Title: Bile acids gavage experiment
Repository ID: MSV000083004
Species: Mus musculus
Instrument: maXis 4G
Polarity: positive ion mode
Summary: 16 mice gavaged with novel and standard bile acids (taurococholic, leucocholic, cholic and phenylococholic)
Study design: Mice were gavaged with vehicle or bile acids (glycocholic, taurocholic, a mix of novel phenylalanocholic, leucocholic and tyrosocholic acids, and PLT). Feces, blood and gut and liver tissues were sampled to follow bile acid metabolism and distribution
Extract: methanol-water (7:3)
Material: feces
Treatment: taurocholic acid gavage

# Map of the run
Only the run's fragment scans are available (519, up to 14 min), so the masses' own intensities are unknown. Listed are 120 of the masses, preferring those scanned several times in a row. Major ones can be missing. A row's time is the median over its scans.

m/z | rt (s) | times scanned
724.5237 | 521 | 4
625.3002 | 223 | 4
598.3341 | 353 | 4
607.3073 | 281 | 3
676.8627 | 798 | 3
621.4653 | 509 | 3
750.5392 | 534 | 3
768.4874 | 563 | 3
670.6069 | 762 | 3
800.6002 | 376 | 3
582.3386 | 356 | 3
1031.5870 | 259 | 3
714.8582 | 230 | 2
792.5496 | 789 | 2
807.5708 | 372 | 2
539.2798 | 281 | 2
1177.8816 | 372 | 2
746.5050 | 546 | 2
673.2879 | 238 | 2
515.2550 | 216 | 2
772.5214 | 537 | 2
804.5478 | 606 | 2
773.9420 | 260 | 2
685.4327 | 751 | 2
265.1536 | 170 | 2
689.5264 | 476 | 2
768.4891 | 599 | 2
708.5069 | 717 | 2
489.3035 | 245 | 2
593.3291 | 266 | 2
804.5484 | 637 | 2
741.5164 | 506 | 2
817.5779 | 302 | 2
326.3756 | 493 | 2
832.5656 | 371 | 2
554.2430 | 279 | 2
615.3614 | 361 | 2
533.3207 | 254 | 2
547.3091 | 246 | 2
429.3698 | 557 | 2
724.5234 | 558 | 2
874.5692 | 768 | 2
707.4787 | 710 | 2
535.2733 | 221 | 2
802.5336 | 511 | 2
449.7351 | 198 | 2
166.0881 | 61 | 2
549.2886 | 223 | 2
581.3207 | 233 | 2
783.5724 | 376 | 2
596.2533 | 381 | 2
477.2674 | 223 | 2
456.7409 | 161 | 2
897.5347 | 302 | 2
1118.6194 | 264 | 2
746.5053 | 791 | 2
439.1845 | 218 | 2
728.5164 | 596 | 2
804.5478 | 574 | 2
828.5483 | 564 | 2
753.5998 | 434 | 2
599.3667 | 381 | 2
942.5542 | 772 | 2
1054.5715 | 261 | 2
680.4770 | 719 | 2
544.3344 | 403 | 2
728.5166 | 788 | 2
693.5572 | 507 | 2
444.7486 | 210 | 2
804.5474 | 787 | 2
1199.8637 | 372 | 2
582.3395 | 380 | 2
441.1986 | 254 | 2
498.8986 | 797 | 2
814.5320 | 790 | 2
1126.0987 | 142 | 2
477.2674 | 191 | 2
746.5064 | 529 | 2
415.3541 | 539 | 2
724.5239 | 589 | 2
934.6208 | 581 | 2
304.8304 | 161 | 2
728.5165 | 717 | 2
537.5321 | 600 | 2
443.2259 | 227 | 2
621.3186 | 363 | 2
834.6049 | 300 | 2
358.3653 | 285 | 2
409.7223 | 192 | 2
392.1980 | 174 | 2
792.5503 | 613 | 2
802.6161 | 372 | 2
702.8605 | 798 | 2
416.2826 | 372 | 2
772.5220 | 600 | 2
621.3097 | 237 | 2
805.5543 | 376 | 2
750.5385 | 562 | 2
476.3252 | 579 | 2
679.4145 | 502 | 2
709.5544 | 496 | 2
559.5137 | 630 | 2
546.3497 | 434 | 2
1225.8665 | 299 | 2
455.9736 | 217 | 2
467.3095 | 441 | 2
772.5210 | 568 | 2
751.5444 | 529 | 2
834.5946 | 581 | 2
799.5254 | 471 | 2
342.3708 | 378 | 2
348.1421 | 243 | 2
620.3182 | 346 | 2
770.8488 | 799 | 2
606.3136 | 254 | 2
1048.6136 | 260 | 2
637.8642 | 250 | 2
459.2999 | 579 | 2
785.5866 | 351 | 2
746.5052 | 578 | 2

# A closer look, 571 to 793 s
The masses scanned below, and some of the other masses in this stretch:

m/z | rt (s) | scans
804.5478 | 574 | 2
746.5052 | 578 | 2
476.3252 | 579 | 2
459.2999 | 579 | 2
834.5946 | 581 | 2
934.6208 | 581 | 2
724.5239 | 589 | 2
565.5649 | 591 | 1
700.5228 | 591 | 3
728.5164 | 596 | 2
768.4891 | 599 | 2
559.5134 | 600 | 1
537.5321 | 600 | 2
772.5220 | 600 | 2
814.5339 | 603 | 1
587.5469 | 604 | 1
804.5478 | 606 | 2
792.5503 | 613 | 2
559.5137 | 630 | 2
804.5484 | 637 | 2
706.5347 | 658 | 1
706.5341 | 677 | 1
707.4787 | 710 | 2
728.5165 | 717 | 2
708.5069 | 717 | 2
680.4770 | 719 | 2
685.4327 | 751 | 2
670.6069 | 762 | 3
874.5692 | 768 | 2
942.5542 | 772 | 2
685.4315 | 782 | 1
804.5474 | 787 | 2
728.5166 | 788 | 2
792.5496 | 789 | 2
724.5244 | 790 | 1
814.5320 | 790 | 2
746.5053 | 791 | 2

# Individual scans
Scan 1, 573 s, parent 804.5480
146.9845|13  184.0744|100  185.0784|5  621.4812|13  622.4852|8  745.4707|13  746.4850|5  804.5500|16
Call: [M+H]+ of PC 38:7, C46H78NO8P. (p = 0.91).
Peak assignments: 804.5500 = C46H79NO8P+ precursor | 622.4852 = C40H64NO4+ (loss of C6H15O4P) | 184.0744 = C5H15NO4P+ | 146.9845 = C4H4O4P+

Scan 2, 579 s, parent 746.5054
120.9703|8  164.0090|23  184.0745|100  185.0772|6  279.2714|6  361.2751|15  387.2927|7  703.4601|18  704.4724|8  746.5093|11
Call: Tentative composition C43H73NO7P+. This scan alone may not settle the call. (p = 0.69).
Peak assignments: 746.5093 = C43H73NO7P+ precursor | 703.4601 = C40H66NO7P+• | 361.2751 = C23H37O3+ | 184.0745 = C5H15NO4P+

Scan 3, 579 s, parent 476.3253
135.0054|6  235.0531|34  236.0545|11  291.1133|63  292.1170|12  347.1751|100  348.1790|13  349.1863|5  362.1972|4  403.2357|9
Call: The ion is C30H42N3O2+. This scan alone may not settle the call. (p = 0.91).
Peak assignments: 347.1751 = C22H23N2O2+ (loss of C8H19N) | 291.1133 = C18H15N2O2+ (loss of C12H27N)
Chance of each structure for C30H38N2O2 [M+NH4]+: 0.12 Elacestrant, CCNCCc1ccc(CN(CC)c2cc(OC)ccc2C2CCc3cc(O)ccc3C2)cc1 | 0.88 not listed

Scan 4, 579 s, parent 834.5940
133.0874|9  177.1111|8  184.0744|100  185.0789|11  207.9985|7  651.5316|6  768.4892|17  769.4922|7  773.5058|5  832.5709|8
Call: [M+H]+ of PC 40:6, C48H84NO8P. (p = 0.92).
Peak assignments: 651.5316 = C36H76O7P+ (loss of C12H9NO) | 184.0744 = C5H15NO4P+

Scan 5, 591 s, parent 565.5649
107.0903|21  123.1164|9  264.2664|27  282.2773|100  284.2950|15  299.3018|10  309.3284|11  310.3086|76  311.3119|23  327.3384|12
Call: The ion is C36H73N2O2+. This scan alone may not settle the call.

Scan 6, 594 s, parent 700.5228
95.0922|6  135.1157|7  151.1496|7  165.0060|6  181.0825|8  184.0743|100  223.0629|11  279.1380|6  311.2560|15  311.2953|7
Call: Tentative composition C39H75NO7P+. (p = 0.77).
Peak assignments: 311.2953 = C20H39O2+ | 279.1380 = C19H19O2+ | 184.0743 = C5H15NO4P+

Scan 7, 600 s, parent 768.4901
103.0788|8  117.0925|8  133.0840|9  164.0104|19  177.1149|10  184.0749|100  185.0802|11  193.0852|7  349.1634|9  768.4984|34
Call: Tentative composition C45H71NO7P+.

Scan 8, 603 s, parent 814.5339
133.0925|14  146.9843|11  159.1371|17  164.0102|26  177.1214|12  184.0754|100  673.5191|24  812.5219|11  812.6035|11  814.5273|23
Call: Tentative composition C47H77NO8P+. (p = 0.58).
Peak assignments: 673.5191 = C45H69O4+ (loss of C2H8NO4P) | 184.0754 = C12H10NO+ | 164.0102 = C4H7NO4P+ | 146.9843 = C4H4O4P+

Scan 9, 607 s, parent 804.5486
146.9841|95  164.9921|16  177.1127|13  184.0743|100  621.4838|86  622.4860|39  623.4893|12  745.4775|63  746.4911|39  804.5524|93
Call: The ion is C44H80NNaO8P+. (p = 0.98).
Peak assignments: 804.5524 = C44H80NNaO8P+ precursor | 746.4911 = C41H72NaO8P+• | 745.4775 = C41H71NaO8P+ (loss of C3H9N) | 164.9921 = C2H7NaO5P+ | 146.9841 = C4H4O4P+

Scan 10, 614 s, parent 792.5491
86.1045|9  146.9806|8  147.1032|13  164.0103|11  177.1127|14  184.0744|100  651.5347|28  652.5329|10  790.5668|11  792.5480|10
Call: The ion is C45H79NO8P+. (p = 0.96). Likely class: Glycerophospholipids.
Peak assignments: 792.5480 = C45H79NO8P+ precursor | 652.5329 = C42H70NO4+ (loss of C3H9O4P) | 651.5347 = C43H71O4+ (loss of C2H8NO4P) | 184.0744 = C5H15NO4P+ | 164.0103 = C4H7NO4P+

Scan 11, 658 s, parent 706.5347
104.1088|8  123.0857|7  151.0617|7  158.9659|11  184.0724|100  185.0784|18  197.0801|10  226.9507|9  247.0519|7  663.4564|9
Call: [M+H]+ of PC 30:0, C38H76NO8P (rule-based lipid annotation).
Peak assignments: 247.0519 = C13H12O3P+ | 197.0801 = C10H13O4+

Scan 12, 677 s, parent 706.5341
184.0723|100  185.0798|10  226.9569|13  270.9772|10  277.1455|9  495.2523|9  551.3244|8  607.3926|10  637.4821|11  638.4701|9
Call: Lipid: PC 30:0 (C38H76NO8P, [M+H]+). Sum composition; the individual chains are not resolved.
Peak assignments: 637.4821 = C34H70O8P+ (loss of C4H7N)

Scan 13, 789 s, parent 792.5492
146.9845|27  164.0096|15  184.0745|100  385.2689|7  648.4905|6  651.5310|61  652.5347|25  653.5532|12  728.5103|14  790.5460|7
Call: The ion is C45H79NO8P+. (p = 0.97).
Peak assignments: 653.5532 = C43H73O4+ (loss of C2H6NO4P) | 184.0745 = C5H15NO4P+ | 146.9845 = C4H4O4P+

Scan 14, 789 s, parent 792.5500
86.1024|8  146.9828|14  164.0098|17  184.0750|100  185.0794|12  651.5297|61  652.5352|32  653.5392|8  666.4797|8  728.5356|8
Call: The ion is C45H79NO8P+. (p = 0.98). Likely class: Glycerophospholipids.
Peak assignments: 184.0750 = C12H10NO+

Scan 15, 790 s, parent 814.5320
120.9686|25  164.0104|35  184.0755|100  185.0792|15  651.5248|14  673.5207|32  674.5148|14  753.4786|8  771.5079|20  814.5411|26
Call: The ion is C45H78NNaO8P+. This ion alone may not settle the call. (p = 0.96).
Peak assignments: 814.5411 = C45H78NNaO8P+ precursor | 184.0755 = C12H10NO+ | 120.9686 = C2H2O4P+

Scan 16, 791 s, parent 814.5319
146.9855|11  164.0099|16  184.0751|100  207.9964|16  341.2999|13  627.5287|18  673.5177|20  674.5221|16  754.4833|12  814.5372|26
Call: The ion is C45H78NNaO8P+. This ion alone may not settle the call. (p = 0.95).
Peak assignments: 814.5372 = C45H78NNaO8P+ precursor | 754.4833 = C42H70NNaO7P+ (loss of C3H8O) | 673.5177 = C43H70NaO4+ (loss of C2H8NO4P) | 184.0751 = C12H10NO+

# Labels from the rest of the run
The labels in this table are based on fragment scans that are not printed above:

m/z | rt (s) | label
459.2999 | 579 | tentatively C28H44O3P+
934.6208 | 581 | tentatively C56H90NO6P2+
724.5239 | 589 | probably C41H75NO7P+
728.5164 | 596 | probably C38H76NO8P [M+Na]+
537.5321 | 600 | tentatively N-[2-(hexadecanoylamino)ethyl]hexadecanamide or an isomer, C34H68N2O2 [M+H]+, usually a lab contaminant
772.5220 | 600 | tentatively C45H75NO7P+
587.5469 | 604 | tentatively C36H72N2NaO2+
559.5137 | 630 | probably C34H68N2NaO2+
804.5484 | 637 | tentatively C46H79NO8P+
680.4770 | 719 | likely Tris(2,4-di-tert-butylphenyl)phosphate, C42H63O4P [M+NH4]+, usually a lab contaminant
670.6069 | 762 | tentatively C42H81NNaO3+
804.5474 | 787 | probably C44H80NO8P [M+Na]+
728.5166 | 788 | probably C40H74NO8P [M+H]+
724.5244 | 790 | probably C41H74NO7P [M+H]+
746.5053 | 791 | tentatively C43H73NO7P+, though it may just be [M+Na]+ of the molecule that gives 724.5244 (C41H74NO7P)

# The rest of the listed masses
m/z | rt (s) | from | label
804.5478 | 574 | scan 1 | PC 38:7, C46H78NO8P [M+H]+
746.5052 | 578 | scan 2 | tentatively C43H73NO7P+
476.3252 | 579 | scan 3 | probably C30H42N3O2+
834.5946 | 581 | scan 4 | PC 40:6, C48H84NO8P [M+H]+
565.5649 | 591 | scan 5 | probably C36H73N2O2+
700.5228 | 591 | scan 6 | tentatively C39H75NO7P+
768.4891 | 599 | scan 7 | tentatively C45H71NO7P+
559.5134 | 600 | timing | probably [M+Na]+ of the molecule that gives 537.5321 (tentatively N-[2-(hexadecanoylamino)ethyl]hexadecanamide or an isomer), usually a lab contaminant
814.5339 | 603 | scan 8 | tentatively C47H77NO8P+
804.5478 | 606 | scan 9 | C44H80NNaO8P+
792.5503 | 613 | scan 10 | C45H79NO8P+
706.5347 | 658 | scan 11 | PC 30:0, C38H76NO8P [M+H]+
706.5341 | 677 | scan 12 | PC 30:0, C38H76NO8P [M+H]+
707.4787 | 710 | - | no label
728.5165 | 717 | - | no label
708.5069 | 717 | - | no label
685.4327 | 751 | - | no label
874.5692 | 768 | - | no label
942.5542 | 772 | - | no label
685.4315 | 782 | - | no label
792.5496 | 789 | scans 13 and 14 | C45H79NO8P+
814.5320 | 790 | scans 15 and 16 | probably C45H78NNaO8P+

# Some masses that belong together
- At 600 s, 2 masses probably come from one molecule, tentatively N-[2-(hexadecanoylamino)ethyl]hexadecanamide or an isomer (C34H68N2O2), usually a lab contaminant: 537.5321 [M+H]+ and 559.5134 [M+Na]+.